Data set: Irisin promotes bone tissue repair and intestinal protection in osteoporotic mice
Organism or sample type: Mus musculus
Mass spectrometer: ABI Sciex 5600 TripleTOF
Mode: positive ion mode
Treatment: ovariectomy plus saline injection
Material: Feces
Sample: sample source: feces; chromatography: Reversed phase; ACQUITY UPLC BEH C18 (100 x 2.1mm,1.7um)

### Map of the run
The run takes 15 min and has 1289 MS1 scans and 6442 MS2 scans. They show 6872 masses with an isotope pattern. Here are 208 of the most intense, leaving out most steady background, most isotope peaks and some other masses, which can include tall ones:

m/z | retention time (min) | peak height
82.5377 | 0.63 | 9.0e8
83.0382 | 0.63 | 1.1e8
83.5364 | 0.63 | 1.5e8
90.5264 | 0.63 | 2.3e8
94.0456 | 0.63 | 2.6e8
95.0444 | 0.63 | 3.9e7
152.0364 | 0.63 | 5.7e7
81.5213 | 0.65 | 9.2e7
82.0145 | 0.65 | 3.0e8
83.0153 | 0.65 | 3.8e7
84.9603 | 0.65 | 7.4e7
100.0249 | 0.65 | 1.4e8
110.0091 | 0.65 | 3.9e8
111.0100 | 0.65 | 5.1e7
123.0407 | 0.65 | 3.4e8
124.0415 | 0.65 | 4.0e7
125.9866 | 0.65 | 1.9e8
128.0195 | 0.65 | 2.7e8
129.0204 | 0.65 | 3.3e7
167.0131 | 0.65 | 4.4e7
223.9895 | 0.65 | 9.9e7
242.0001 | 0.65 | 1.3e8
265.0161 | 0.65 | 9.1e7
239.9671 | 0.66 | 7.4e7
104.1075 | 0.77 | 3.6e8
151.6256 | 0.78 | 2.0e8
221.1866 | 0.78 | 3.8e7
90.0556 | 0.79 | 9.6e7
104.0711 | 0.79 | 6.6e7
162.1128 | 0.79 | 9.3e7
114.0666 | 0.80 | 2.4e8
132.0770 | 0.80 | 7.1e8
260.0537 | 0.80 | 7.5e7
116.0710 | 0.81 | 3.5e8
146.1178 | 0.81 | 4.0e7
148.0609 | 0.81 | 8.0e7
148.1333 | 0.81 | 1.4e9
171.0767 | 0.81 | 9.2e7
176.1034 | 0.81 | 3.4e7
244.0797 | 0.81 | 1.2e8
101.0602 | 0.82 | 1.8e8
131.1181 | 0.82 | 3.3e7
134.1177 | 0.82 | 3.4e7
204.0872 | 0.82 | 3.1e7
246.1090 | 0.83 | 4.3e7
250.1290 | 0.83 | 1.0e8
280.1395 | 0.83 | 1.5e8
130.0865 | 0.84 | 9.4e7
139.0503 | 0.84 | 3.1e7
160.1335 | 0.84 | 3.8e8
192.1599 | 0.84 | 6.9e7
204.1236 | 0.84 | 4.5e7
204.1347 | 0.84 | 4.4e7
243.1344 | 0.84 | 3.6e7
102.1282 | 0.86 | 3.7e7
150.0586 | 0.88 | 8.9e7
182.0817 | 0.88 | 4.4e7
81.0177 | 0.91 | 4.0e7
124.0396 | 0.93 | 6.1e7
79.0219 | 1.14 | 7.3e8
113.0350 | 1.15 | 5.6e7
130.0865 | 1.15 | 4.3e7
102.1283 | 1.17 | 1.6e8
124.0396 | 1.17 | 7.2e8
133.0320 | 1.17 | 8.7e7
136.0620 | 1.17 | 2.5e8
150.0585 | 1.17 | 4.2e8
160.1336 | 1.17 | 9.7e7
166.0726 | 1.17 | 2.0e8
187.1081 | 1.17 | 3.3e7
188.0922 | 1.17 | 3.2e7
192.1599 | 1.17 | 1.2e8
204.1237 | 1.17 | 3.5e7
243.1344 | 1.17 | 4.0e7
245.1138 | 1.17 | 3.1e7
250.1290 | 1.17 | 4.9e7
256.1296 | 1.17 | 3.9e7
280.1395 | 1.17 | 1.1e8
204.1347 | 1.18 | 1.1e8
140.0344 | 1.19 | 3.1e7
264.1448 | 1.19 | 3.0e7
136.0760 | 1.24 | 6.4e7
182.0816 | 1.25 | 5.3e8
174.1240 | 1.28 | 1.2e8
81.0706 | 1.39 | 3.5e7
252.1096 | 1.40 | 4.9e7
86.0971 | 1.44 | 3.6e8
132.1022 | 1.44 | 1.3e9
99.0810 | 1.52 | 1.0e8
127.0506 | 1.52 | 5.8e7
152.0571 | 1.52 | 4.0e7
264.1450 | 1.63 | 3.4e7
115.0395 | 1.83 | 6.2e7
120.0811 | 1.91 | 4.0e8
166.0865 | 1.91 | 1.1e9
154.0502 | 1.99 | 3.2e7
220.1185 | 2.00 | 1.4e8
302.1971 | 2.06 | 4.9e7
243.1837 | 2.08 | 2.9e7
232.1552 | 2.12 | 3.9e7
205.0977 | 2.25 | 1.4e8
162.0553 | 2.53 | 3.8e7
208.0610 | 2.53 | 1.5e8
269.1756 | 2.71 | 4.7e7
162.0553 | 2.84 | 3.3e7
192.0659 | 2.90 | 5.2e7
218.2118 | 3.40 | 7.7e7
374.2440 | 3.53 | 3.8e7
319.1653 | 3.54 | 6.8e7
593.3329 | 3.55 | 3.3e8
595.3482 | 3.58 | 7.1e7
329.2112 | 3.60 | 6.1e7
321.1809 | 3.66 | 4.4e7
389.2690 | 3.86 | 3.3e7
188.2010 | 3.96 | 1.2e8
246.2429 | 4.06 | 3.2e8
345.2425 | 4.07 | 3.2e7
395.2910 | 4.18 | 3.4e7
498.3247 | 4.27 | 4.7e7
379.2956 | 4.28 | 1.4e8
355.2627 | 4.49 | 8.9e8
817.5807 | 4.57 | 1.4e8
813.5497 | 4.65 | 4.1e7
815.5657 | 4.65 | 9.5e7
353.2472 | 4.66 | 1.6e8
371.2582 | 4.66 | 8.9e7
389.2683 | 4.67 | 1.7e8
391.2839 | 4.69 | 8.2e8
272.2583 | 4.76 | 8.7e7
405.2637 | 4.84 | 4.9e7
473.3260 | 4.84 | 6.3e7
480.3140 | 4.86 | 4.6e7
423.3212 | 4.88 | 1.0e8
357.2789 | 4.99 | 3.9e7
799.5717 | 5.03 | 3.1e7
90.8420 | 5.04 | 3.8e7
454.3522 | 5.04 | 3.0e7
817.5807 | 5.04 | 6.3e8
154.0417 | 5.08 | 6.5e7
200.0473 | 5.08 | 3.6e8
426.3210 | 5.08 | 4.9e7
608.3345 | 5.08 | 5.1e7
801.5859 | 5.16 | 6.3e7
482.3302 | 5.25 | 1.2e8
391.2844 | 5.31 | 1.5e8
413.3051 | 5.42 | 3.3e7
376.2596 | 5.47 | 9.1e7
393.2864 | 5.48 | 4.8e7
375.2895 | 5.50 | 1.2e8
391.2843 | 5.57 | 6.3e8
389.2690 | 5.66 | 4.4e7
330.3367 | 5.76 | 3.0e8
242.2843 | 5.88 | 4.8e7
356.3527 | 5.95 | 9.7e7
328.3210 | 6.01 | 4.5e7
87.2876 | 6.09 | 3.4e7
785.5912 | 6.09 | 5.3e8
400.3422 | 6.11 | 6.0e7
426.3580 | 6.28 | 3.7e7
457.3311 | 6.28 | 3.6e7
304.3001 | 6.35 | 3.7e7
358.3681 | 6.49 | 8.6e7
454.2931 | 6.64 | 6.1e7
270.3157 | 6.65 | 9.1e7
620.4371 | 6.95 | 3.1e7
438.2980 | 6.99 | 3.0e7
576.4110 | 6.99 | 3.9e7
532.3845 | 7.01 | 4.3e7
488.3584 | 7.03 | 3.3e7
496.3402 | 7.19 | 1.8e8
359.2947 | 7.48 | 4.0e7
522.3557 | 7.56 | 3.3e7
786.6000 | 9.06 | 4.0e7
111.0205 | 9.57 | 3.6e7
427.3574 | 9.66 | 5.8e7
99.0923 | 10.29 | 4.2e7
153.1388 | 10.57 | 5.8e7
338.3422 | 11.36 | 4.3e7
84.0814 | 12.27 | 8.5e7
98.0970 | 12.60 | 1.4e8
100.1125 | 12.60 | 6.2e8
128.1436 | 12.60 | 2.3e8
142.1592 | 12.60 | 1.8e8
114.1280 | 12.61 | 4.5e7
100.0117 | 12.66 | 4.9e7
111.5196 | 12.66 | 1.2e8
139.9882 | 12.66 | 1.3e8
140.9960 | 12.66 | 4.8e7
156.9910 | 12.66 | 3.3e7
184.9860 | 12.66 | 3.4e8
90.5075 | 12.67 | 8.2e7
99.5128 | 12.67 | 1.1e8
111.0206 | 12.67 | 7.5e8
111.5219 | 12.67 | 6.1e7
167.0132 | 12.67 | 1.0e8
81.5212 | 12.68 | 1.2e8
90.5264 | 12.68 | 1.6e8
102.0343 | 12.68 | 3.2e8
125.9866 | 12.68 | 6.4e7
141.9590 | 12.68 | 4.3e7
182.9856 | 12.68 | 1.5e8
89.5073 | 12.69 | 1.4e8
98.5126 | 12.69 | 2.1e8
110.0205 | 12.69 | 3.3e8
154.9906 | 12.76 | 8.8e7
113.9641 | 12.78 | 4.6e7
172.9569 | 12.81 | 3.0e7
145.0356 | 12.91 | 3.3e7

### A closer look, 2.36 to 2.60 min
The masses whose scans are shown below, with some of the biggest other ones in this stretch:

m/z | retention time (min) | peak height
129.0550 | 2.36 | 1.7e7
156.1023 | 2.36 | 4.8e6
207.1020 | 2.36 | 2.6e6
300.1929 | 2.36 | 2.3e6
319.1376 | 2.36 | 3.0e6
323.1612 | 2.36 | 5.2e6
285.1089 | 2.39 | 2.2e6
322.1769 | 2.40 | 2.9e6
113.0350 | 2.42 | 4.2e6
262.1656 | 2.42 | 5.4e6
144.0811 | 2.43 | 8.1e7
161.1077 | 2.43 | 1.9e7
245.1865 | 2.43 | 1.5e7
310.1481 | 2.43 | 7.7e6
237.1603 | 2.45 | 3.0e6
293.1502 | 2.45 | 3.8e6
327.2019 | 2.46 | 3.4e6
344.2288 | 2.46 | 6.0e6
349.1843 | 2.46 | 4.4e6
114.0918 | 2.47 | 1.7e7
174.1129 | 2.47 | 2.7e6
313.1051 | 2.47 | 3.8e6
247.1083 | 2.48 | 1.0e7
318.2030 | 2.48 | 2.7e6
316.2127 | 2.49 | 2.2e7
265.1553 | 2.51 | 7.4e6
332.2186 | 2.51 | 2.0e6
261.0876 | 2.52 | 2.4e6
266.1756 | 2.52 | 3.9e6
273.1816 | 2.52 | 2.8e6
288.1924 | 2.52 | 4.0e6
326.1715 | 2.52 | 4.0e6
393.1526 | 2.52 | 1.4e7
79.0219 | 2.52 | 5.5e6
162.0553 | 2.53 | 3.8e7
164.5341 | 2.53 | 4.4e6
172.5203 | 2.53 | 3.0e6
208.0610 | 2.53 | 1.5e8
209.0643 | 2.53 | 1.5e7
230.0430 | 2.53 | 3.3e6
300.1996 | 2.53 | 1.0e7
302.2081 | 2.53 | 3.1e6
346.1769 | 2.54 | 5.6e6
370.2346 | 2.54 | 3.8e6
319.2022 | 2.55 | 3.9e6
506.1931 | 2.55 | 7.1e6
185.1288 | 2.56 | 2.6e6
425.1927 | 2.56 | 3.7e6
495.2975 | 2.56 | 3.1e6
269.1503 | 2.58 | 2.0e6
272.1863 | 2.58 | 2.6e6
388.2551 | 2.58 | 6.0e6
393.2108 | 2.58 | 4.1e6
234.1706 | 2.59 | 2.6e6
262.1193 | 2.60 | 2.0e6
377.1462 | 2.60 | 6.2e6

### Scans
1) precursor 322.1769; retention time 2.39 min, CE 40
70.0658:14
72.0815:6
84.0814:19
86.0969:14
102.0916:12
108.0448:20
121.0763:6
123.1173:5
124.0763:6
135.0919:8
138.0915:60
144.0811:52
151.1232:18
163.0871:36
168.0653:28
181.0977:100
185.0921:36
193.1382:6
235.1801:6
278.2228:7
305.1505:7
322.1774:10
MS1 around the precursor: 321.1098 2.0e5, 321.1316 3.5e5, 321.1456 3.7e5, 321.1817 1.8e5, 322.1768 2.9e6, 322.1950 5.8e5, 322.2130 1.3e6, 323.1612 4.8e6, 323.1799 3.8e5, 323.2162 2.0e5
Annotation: Ion formula probably C16H24N3O4+. This spectrum alone may not be enough to confirm it.
Fragment ions:
70.0658: C4H8N+
72.0815: C4H10N+
84.0814: C5H10N+
86.0969: C5H12N+
102.0916: C5H12NO+
108.0448: C6H6NO+
121.0763: C7H9N2+
123.1173: C9H15+ loss of C7H9N3O4
124.0763: C7H10NO+ loss of C9H14N2O3
135.0919: C8H11N2+ loss of C8H13NO4
138.0915: C8H12NO+ loss of C8H12N2O3
144.0811: C10H10N+ loss of C6H14N2O4
151.1232: C9H15N2+ loss of C7H9NO4
163.0871: C9H11N2O+ loss of C7H13NO3
168.0653: C8H10NO3+ loss of C8H14N2O
181.0977: C9H13N2O2+ loss of C7H11NO2
185.0921: C8H13N2O3+ loss of C8H11NO
305.1505: C16H21N2O4+ loss of NH3
322.1774: C16H24N3O4+ precursor

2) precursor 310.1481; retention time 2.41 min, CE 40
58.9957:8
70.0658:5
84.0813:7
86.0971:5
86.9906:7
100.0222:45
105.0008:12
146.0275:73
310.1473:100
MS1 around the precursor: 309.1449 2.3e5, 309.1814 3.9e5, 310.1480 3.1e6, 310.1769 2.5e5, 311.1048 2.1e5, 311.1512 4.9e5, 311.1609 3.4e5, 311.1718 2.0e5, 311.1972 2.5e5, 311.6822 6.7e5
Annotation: Candidate ion formulas, none certain: C16H24NO3S+ 0.87. The first would be C16H23NO3S as [M+H]+. Under C16H24NO3S+: peaks explained: 146.0275 C5H8NO2S+, 105.0008 C3H5O2S+, 100.0222 C4H6NS+, 86.9906 C3H3OS+, 86.0971 C5H12N+, 84.0813 C5H10N+, 70.0658 C4H8N+, 58.9957 C2H3S+.

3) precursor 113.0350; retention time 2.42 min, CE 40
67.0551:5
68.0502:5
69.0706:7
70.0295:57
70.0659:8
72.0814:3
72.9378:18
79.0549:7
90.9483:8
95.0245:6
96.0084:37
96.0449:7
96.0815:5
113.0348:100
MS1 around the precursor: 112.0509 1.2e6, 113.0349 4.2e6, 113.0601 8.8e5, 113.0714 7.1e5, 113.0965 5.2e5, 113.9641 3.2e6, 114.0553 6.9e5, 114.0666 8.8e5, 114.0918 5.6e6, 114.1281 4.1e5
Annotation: Ion formula C4H5N2O2+; adduct and structure open. Possibly formed in the source.
Fragment ions:
70.0295: C3H4NO+ loss of HNCO
95.0245: C4H3N2O+ loss of H2O
96.0084: C4H2NO2+ loss of NH3
113.0348: C4H5N2O2+ precursor

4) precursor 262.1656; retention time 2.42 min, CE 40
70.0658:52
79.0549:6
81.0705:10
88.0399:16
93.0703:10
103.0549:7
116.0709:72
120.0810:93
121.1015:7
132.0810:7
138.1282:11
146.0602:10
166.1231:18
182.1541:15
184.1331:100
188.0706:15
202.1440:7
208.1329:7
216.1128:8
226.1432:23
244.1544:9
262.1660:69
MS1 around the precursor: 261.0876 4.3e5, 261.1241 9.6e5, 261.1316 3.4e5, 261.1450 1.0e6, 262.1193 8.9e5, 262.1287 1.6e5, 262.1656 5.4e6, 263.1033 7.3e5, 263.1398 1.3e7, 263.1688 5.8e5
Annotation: C12H24NO5+; most likely C12H23NO5 as [M+H]+. No structure assigned.
Fragment ions:
70.0658: C4H8N+ loss of C8H16O5
79.0549: C6H7+
81.0705: C6H9+ loss of C6H15NO5
88.0399: C3H6NO2+ loss of C9H18O3
93.0703: C7H9+
103.0549: C8H7+
116.0709: C5H10NO2+ loss of C7H14O3
120.0810: C8H10N+
121.1015: C9H13+
132.0810: C9H10N+
138.1282: C9H16N+ loss of C3H8O5
146.0602: C9H8NO+
166.1231: C10H16NO+
182.1541: C11H20NO+ loss of CH4O4
184.1331: C10H18NO2+ loss of C2H6O3
202.1440: C10H20NO3+ loss of C2H4O2
244.1544: C12H22NO4+ loss of H2O
262.1660: C12H24NO5+ precursor

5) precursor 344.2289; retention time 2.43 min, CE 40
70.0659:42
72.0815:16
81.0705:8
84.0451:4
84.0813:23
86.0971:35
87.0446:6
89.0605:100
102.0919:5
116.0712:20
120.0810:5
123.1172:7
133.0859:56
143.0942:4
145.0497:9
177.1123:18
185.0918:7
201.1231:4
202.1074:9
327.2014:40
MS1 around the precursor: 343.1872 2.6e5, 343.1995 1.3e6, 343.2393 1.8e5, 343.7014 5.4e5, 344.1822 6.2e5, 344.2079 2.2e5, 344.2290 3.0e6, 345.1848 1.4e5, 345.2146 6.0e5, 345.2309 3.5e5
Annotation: Ion formula probably C14H34NO8+. A better scan would help confirm this.
Fragment ions:
81.0705: C6H9+
87.0446: C4H7O2+
89.0605: C4H9O2+
123.1172: C9H15+
133.0859: C6H13O3+
145.0497: C6H9O4+
177.1123: C8H17O4+
327.2014: C14H31O8+ loss of NH3

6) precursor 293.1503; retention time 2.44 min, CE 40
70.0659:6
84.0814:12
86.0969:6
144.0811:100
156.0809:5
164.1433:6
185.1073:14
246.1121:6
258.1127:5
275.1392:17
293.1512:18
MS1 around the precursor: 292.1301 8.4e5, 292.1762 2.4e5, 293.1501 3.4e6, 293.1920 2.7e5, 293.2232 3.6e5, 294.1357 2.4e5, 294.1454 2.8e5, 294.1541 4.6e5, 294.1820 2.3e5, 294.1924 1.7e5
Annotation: C15H21N2O4+; most likely C15H20N2O4 as [M+H]+. No structure assigned.
Fragment ions:
70.0659: C4H8N+
84.0814: C5H10N+
86.0969: C5H12N+
144.0811: C10H10N+ loss of C5H11NO4
156.0809: C11H10N+ loss of C4H11NO4
164.1433: C11H18N+ loss of C4H3NO4
185.1073: C12H13N2+ loss of C3H8O4
258.1127: C15H16NO3+ loss of H2O + NH3
275.1392: C15H19N2O3+ loss of H2O
293.1512: C15H21N2O4+ precursor

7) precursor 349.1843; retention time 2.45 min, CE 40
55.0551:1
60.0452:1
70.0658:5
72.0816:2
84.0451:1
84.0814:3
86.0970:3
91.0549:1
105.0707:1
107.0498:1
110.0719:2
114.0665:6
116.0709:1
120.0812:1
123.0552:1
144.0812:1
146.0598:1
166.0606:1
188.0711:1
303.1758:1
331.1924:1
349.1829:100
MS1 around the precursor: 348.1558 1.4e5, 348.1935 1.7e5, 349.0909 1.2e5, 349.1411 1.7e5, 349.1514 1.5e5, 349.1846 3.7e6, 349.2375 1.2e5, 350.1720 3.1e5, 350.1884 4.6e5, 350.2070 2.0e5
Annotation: Comes out with scan 5, and together they fit one molecule, C14H30O8, as [M+NH4]+ there and [M+Na]+ here. Without that clue: Low-mass fragments fit 144.0812 C10H10N+, 120.0812 C8H10N+, 116.0709 C5H10NO2+, 114.0665 C4H8N3O+, 107.0498 C7H7O+, 105.0707 C8H9+, 91.0549 C7H7+, 86.0970 C5H12N+, 84.0814 C5H10N+, 84.0451 C4H6NO+, 72.0816 C4H10N+, 70.0658 C4H8N+, 60.0452 C2H6NO+, 55.0551 C4H7+. Possible markers: 120.0812 (phenylalanine immonium), 86.0970 (leucine or isoleucine immonium), 84.0814 (lysine or pipecolate immonium).

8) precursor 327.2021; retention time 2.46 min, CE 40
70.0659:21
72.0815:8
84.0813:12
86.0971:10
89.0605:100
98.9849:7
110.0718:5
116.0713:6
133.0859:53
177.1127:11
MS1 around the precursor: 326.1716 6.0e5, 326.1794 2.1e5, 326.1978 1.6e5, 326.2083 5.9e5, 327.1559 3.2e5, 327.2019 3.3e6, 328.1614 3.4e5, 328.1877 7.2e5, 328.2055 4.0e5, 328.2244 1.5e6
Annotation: Appears at about the same time as scan 5, and the two masses fit one molecule, C14H30O8, as [M+NH4]+ there and [M+H]+ here. Going by this scan only: Low-mass fragments fit 116.0713 C5H10NO2+, 110.0718 C5H8N3+, 89.0605 C4H9O2+, 86.0971 C5H12N+, 84.0813 C5H10N+, 72.0815 C4H10N+, 70.0659 C4H8N+. Possible markers: 89.0605 (polyethylene glycol unit), 70.0659 (proline immonium).

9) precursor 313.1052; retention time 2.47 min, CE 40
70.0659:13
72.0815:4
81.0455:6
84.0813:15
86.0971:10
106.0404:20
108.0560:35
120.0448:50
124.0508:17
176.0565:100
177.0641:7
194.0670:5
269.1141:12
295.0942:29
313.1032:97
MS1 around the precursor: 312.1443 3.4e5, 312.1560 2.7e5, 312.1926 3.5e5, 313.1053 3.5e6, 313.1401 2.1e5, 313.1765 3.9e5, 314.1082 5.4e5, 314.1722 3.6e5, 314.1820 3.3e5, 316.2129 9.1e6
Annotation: Level 3: C14H12N6O3 | [M+H]+ | Pteroic acid or isomer | Nc1nc(=O)c2nc(CNc3ccc(C(=O)O)cc3)cnc2[nH]1. Belongs to Pteridines and derivatives.
Fragment ions:
81.0455: C4H5N2+
106.0404: C5H4N3+
108.0560: C5H6N3+
120.0448: C7H6NO+ loss of C7H7N5O2
124.0508: C5H6N3O+ loss of C9H7N3O2
176.0565: C7H6N5O+ loss of C7H7NO2
295.0942: C14H11N6O2+ loss of H2O
313.1032: C14H13N6O3+ precursor

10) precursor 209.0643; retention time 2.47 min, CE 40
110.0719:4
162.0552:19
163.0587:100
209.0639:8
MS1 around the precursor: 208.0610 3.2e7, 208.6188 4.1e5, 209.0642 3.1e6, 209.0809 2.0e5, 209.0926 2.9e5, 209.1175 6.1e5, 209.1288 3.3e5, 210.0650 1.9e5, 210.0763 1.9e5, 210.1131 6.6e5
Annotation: Ion formula C10H10NO4+; adduct and structure open. What was isolated is the M+1 isotope of that ion.

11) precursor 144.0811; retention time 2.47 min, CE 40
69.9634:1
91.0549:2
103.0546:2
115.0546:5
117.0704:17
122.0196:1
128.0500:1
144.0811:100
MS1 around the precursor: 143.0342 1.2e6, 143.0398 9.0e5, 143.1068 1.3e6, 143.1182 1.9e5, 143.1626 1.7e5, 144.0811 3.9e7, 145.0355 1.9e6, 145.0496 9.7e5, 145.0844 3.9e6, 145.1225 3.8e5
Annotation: Ion formula C10H10N+; adduct and structure open.
Fragment ions:
91.0549: C7H7+ loss of C3H3N
103.0546: C8H7+ loss of C2H3N
115.0546: C9H7+ loss of CH3N
117.0704: C9H9+ loss of HCN
128.0500: C9H6N+ loss of CH4
144.0811: C10H10N+ precursor

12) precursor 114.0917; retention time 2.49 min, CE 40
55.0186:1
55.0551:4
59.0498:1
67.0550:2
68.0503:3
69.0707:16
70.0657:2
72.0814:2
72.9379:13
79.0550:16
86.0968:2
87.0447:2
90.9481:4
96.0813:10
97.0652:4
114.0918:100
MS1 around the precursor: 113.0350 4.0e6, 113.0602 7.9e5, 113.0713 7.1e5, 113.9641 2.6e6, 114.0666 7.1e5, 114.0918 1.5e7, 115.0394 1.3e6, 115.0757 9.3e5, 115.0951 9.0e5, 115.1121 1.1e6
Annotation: Ion formula C6H12NO+; adduct and structure open.
Fragment ions:
55.0186: C3H3O+ loss of C3H9N
55.0551: C4H7+ loss of C2H5NO
59.0498: C3H7O+ loss of C3H5N
67.0550: C5H7+ loss of CH5NO
68.0503: C4H6N+ loss of C2H6O
69.0707: C5H9+ loss of CH3NO
70.0657: C4H8N+ loss of C2H4O
72.0814: C4H10N+ loss of C2H2O
79.0550: C6H7+ loss of H2O + NH3
86.0968: C5H12N+ loss of CO
96.0813: C6H10N+ loss of H2O
97.0652: C6H9O+ loss of NH3
114.0918: C6H12NO+ precursor

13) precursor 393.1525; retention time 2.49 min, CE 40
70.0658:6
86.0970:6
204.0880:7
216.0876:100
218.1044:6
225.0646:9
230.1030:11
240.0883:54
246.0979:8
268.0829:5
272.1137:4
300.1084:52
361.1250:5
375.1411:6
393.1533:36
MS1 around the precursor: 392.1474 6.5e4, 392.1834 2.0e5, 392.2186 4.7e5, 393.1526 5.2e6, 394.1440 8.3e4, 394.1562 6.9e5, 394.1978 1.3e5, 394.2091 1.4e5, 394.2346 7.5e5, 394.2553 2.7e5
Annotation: Tentatively COC(=O)NC(C(=O)OC)C(O)Cc1c(C)nc2n(C)c3nc[nH]c3c(=O)n12 (C16H20N6O6, [M+H]+). Class: Carboxylic acids and derivatives.
Fragment ions:
70.0658: C4H8N+
86.0970: C5H12N+
216.0876: C9H14NO5+ loss of C7H7N5O
218.1044: C10H12N5O+ loss of C6H9NO5
230.1030: C10H16NO5+ loss of C6H5N5O
246.0979: C10H16NO6+ loss of C6H5N5
272.1137: C12H18NO6+ loss of C4H3N5
300.1084: C11H16N4O6+•
375.1411: C16H19N6O5+ loss of H2O
393.1533: C16H21N6O6+ precursor
Chance of each structure for C16H20N6O6 [M+H]+:
COC(=O)NC(C(=O)OC)C(O)Cc1c(C)nc2n(C)c3nc[nH]c3c(=O)n12: 0.65
COC(=O)NC(CC(O)c1c(C)nc2n(C)c3nc[nH]c3c(=O)n12)C(=O)OC (in silico): 0.03
not listed: 0.32

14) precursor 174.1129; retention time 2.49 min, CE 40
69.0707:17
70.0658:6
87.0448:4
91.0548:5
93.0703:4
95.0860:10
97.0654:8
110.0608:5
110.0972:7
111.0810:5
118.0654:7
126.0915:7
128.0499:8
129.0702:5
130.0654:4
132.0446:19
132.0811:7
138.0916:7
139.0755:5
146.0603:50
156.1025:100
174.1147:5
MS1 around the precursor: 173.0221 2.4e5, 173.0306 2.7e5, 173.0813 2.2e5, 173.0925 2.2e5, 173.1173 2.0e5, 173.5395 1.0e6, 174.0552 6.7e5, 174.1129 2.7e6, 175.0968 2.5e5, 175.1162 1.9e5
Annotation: C8H16NO3+; most likely C8H15NO3 as [M+H]+. No structure assigned.
Fragment ions:
69.0707: C5H9+ loss of C3H7NO3
70.0658: C4H8N+ loss of C4H8O3
87.0448: C4H7O2+ loss of C4H9NO
91.0548: C7H7+
93.0703: C7H9+
95.0860: C7H11+ loss of CH5NO3
97.0654: C6H9O+ loss of C2H7NO2
110.0608: C6H8NO+
110.0972: C7H12N+ loss of CH2O2 + H2O
111.0810: C7H11O+ loss of CH5NO2
126.0915: C7H12NO+ loss of CH4O2
138.0916: C8H12NO+ loss of 2 H2O
139.0755: C8H11O2+ loss of H2O + NH3
156.1025: C8H14NO2+ loss of H2O
174.1147: C8H16NO3+ precursor

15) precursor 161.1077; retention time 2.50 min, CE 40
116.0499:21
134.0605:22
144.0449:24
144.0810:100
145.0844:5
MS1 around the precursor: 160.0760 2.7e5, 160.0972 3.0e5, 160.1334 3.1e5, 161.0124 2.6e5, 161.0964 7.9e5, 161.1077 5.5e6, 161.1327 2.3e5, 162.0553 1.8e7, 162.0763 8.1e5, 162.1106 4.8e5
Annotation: C10H13N2+; most likely C10H12N2 as [M+H]+. No structure assigned. Class: Indoles and derivatives. A better scan would help confirm this.
Fragment ions:
116.0499: C8H6N+ loss of C2H7N
144.0810: C10H10N+ loss of NH3
Chance of each structure for C10H12N2 [M+H]+:
Tryptamine, NCCc1c[nH]c2ccccc12: 0.18
not listed: 0.82

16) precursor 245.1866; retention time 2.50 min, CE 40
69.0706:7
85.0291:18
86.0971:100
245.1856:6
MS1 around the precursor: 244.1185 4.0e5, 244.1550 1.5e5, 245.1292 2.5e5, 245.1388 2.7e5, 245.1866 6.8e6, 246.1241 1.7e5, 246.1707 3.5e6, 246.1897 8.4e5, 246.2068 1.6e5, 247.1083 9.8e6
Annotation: C12H24N2O3, seen as [M+H]+. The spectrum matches Leucylleucine, CC(C)CC(N)C(=O)NC(CC(C)C)C(=O)O (MSI level 2). Could also be H-Leu-Ile-OH (CCC(C)C(NC(=O)C(N)CC(C)C)C(=O)O). Belongs to Organic acids and derivatives > Carboxylic acids and derivatives.
Fragment ions:
86.0971: C5H12N+ loss of C7H13NO3
245.1856: C12H25N2O3+ precursor

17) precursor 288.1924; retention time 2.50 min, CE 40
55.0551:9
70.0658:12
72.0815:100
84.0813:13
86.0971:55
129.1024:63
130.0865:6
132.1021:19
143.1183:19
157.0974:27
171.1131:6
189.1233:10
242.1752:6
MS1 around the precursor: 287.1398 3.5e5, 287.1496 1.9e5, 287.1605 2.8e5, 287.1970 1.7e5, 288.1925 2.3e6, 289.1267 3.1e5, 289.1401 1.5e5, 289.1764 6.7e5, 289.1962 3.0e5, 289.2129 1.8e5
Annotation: C13H26N3O4+; most likely C13H25N3O4 as [M+H]+. No structure assigned. Class: Polypeptides.
Fragment ions:
55.0551: C4H7+
70.0658: C4H8N+
72.0815: C4H10N+
84.0813: C5H10N+
86.0971: C5H12N+
129.1024: C6H13N2O+ loss of C7H13NO3
130.0865: C6H12NO2+ loss of C7H14N2O2
132.1021: C6H14NO2+ loss of C7H12N2O2
143.1183: C7H15N2O+ loss of C6H11NO3
157.0974: C7H13N2O2+ loss of C6H13NO2
171.1131: C8H15N2O2+ loss of C5H11NO2
189.1233: C8H17N2O3+ loss of C5H9NO
Chance of each structure for C13H25N3O4 [M+H]+:
Val-Gly-Ile, CCC(C)C(NC(=O)CNC(=O)C(N)C(C)C)C(=O)O: 0.36
Val-Gly-Leu, CC(C)CC(NC(=O)CNC(=O)C(N)C(C)C)C(=O)O: 0.09
not listed: 0.55

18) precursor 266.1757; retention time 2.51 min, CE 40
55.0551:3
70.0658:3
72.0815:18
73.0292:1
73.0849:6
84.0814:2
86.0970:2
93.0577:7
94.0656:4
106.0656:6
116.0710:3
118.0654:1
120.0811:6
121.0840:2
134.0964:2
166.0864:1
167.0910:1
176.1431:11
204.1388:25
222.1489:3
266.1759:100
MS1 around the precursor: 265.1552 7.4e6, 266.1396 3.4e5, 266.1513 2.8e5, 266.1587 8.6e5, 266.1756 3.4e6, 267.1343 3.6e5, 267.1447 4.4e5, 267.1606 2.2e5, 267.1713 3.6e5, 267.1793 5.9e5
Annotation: Ion formula probably C15H24NO3+.
Fragment ions:
55.0551: C4H7+
70.0658: C4H8N+ loss of C11H16O3
72.0815: C4H10N+ loss of C11H14O3
73.0292: C3H5O2+ loss of C12H19NO
84.0814: C5H10N+ loss of C10H14O3
86.0970: C5H12N+ loss of C10H12O3
93.0577: C6H7N+•
94.0656: C6H8N+ loss of C9H16O3
106.0656: C7H8N+ loss of C8H16O3
116.0710: C5H10NO2+ loss of C10H14O
118.0654: C8H8N+ loss of C7H16O3
120.0811: C8H10N+ loss of C7H14O3
134.0964: C9H12N+ loss of C6H12O3
166.0864: C9H12NO2+ loss of C6H12O
176.1431: C12H18N+ loss of C3H6O3
204.1388: C13H18NO+ loss of C2H6O2
222.1489: C13H20NO2+ loss of C2H4O
266.1759: C15H24NO3+ precursor

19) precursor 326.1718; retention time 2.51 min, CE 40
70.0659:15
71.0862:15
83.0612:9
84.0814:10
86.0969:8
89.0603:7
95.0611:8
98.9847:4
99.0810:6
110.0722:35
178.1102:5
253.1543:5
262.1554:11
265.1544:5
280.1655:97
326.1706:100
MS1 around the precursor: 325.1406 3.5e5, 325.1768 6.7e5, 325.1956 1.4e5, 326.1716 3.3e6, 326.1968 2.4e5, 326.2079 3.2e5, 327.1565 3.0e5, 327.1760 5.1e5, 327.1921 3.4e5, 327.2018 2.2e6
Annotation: Ion formula probably C15H24N3O5+. Another ion of the same compound would help confirm this.
Fragment ions:
70.0659: C4H8N+
71.0862: C5H11+
83.0612: C4H7N2+
84.0814: C5H10N+
86.0969: C5H12N+
89.0603: C4H9O2+
95.0611: C5H7N2+
99.0810: C6H11O+
110.0722: C5H8N3+
262.1554: C14H20N3O2+ loss of CH2O2 + H2O
265.1544: C14H21N2O3+ loss of CH3NO2
280.1655: C14H22N3O3+ loss of CH2O2
326.1706: C15H24N3O5+ precursor

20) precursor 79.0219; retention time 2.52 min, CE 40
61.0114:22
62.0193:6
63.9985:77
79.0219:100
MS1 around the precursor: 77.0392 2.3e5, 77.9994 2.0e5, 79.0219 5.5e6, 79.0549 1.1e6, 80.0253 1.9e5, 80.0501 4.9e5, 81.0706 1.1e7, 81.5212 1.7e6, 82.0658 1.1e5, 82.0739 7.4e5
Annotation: Ion formula probably C2H7OS+.
Fragment ions:
61.0114: C2H5S+ loss of H2O
79.0219: C2H7OS+ precursor
Chance of each structure for C2H6OS [M+H]+:
Dimethyl sulfoxide, C[S+](C)[O-]: 0.27
2-Mercaptoethanol, OCCS: 0.04
not listed: 0.69

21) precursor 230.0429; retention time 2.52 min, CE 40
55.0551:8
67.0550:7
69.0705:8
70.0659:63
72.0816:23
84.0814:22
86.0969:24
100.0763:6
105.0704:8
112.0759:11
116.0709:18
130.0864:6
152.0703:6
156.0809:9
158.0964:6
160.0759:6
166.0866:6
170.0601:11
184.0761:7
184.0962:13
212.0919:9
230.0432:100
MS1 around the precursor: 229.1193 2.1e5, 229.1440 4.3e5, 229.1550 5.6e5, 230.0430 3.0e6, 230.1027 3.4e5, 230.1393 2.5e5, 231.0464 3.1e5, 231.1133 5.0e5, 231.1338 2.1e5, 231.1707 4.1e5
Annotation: Ion formula probably C10H9NNaO4+. Another ion of the same compound would help confirm this.

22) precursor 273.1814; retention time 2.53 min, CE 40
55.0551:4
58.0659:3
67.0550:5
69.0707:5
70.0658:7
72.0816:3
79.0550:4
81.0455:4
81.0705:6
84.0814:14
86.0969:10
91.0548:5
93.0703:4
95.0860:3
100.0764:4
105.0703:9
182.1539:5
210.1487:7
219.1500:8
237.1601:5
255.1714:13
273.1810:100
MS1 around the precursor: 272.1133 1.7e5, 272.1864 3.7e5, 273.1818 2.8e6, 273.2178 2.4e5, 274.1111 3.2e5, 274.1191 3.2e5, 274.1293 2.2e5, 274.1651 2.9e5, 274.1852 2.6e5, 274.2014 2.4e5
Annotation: Ion formula probably C13H25N2O4+. This spectrum alone may not be enough to confirm it.
Fragment ions:
55.0551: C4H7+
58.0659: C3H8N+
67.0550: C5H7+
69.0707: C5H9+
70.0658: C4H8N+
72.0816: C4H10N+
79.0550: C6H7+ loss of C7H18N2O4
81.0455: C4H5N2+ loss of C9H20O4
81.0705: C6H9+ loss of C7H16N2O4
84.0814: C5H10N+ loss of C8H15NO4
86.0969: C5H12N+ loss of C8H13NO4
91.0548: C7H7+
93.0703: C7H9+ loss of C6H16N2O4
95.0860: C7H11+ loss of C6H14N2O4
100.0764: C5H10NO+ loss of C8H15NO3
105.0703: C8H9+
182.1539: C11H20NO+ loss of C2H5NO3
219.1500: C13H19N2O+ loss of 3 H2O
237.1601: C13H21N2O2+ loss of 2 H2O
255.1714: C13H23N2O3+ loss of H2O
273.1810: C13H25N2O4+ precursor

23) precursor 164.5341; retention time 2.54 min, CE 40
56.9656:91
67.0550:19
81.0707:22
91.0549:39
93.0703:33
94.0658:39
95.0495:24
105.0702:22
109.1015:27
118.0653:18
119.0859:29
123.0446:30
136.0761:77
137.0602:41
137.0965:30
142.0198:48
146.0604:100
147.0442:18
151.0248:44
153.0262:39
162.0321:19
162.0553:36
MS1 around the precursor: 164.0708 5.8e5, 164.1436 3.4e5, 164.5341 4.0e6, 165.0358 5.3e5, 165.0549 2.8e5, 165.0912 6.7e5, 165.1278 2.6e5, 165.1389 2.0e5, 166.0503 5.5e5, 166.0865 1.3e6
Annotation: Not annotated.

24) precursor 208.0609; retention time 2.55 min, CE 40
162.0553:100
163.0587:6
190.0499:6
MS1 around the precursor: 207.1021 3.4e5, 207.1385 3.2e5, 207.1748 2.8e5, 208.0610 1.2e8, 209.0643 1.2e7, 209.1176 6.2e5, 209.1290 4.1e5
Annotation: C10H10NO4+; most likely C10H9NO4 as [M+H]+. No structure assigned.
Fragment ions:
162.0553: C9H8NO2+ loss of CH2O2
190.0499: C10H8NO3+ loss of H2O
Chance of each structure for C10H9NO4 [M+H]+:
2-(6-hydroxy-2-oxo-1,3-dihydroindol-3-yl)acetic acid, O=C(O)CC1C(=O)Nc2cc(O)ccc21: 0.08
2-(7-hydroxy-2-oxo-1,3-dihydroindol-3-yl)acetic acid, O=C(O)CC1C(=O)Nc2c(O)cccc21: 0.07
2-(5-hydroxy-2-oxo-1,3-dihydroindol-3-yl)acetic acid, O=C(O)CC1C(=O)Nc2ccc(O)cc21 (in silico): 0.05
not listed: 0.80

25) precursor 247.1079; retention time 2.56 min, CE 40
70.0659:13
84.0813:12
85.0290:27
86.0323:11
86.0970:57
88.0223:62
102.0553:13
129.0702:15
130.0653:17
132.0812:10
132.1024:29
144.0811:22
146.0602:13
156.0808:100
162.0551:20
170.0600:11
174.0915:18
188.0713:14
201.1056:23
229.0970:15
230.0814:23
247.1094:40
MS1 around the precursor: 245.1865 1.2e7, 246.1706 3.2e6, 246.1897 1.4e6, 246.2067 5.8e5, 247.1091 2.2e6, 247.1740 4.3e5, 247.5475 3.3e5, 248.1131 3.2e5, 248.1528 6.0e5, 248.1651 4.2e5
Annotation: C13H15N2O3+; most likely C13H14N2O3 as [M+H]+. No structure assigned.
Fragment ions:
70.0659: C4H8N+ loss of C9H7NO3
84.0813: C5H10N+ loss of C8H5NO3
85.0290: C4H5O2+ loss of C9H10N2O
102.0553: C4H8NO2+ loss of C9H7NO
129.0702: C10H9+ loss of C3H6N2O3
130.0653: C9H8N+ loss of C4H7NO3
132.0812: C9H10N+ loss of C4H5NO3
144.0811: C10H10N+ loss of C3H5NO3
146.0602: C9H8NO+ loss of C4H7NO2
156.0808: C11H10N+ loss of C2H5NO3
162.0551: C9H8NO2+ loss of C4H7NO
170.0600: C11H8NO+ loss of C2H7NO2
174.0915: C11H12NO+ loss of C2H3NO2
188.0713: C11H10NO2+ loss of C2H5NO
229.0970: C13H13N2O2+ loss of H2O
230.0814: C13H12NO3+ loss of NH3
247.1094: C13H15N2O3+ precursor
Chance of each structure for C13H14N2O3 [M+H]+:
O=C(O)C1Cc2c([nH]c3ccccc23)C(CO)N1: 0.36
not listed: 0.64

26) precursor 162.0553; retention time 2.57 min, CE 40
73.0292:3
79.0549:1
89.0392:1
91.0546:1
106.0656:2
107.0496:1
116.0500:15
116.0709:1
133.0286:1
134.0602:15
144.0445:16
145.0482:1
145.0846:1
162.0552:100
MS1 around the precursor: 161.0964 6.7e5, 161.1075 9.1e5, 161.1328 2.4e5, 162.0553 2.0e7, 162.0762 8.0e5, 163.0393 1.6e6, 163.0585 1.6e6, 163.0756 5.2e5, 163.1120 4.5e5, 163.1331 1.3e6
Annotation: Appears at about the same time as scan 24, which has this ion among its fragments, so it may be a piece broken off in the ion source. Without that clue: Ion formula C9H8NO2+; adduct and structure open. Class: Quinolines and derivatives. Possibly formed in the source.
Fragment ions:
73.0292: C3H5O2+ loss of C6H3N
79.0549: C6H7+ loss of C3HNO2
89.0392: C7H5+ loss of C2H3NO2
91.0546: C7H7+ loss of C2HNO2
106.0656: C7H8N+ loss of C2O2
107.0496: C7H7O+ loss of C2HNO
116.0500: C8H6N+ loss of CH2O2
133.0286: C8H5O2+ loss of CH3N
134.0602: C8H8NO+ loss of CO
144.0445: C9H6NO+ loss of H2O
162.0552: C9H8NO2+ precursor

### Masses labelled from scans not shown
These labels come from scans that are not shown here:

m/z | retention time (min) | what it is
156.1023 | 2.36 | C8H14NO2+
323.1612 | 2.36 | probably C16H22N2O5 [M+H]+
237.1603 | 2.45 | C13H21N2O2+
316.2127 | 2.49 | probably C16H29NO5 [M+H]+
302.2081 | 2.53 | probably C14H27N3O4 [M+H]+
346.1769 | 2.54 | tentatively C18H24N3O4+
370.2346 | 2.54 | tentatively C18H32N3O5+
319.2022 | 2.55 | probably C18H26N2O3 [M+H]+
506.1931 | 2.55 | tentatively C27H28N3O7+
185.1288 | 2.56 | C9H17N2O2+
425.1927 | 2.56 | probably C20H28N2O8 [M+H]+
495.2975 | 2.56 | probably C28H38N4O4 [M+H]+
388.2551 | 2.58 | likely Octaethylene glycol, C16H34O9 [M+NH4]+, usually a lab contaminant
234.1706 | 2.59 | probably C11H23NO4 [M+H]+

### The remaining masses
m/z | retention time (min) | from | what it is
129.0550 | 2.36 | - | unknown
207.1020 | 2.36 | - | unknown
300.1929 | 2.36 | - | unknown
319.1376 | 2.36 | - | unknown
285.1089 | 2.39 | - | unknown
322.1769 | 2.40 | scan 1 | tentatively C16H24N3O4+
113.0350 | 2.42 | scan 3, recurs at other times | C4H5N2O2+ (perhaps background, or a peak's tail)
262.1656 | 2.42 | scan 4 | probably C12H23NO5 [M+H]+
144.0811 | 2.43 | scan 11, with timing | probably [M+H-NH3]+ of the molecule that gives 161.1077 (C10H12N2)
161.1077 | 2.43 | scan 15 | probably C10H12N2 [M+H]+
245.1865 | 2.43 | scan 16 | putatively Leucylleucine or an isomer, C12H24N2O3 [M+H]+
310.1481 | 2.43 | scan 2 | unknown
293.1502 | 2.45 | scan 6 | probably C15H20N2O4 [M+H]+
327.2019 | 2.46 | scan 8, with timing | probably [M+H]+ of the molecule that gives 344.2288 (tentatively C14H30O8)
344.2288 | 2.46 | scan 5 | tentatively C14H34NO8+, which with 327.2019 and 349.1843 fits [M+NH4]+ of C14H30O8
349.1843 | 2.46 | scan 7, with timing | probably [M+Na]+ of the molecule that gives 344.2288 (tentatively C14H30O8)
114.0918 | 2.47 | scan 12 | C6H12NO+
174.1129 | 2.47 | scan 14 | probably C8H15NO3 [M+H]+
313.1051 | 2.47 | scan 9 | tentatively Pteroic acid or an isomer, C14H12N6O3 [M+H]+
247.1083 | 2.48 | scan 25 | probably C13H14N2O3 [M+H]+
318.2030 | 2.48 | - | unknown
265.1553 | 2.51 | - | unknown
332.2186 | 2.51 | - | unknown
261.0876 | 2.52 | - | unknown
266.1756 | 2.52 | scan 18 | tentatively C15H24NO3+
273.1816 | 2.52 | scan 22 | tentatively C13H25N2O4+
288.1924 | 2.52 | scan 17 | probably C13H25N3O4 [M+H]+
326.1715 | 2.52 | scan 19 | tentatively C15H24N3O5+
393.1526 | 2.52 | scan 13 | tentatively COC(=O)NC(C(=O)OC)C(O)Cc1c(C)nc2n(C)c3nc[nH]c3c(=O)n12, C16H20N6O6 [M+H]+
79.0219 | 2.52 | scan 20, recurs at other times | tentatively C2H7OS+ (perhaps background, or a peak's tail)
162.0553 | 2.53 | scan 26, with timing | C9H8NO2+, probably an in-source fragment of the molecule that gives 208.0610 (C10H9NO4)
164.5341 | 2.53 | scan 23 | unknown
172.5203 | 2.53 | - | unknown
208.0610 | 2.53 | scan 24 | probably C10H9NO4 [M+H]+
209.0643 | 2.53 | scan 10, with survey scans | probably an isotope peak of 208.0610
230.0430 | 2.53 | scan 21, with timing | probably [M+Na]+ of the molecule that gives 208.0610 (C10H9NO4)
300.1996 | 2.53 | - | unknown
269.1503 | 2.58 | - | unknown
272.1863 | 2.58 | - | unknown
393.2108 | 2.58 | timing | probably [M+Na]+ of the molecule that gives 388.2551 (likely Octaethylene glycol), usually a lab contaminant
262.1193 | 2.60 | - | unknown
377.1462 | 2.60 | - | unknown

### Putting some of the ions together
- At 2.43 min, 2 masses probably come from one molecule, C10H12N2: 161.1077 [M+H]+ and 144.0811 [M+H-NH3]+.
- At 2.46 min, 3 masses probably come from one molecule, C14H30O8: 344.2288 [M+NH4]+, 327.2019 [M+H]+ and 349.1843 [M+Na]+.
- At 2.53 min, 3 masses probably come from one molecule, C10H9NO4: 208.0610 [M+H]+, 230.0430 [M+Na]+ and 162.0553 fragment.
- At 2.58 min, 2 masses probably come from one molecule, likely Octaethylene glycol (C16H34O9), usually a lab contaminant: 388.2551 [M+NH4]+ and 393.2108 [M+Na]+.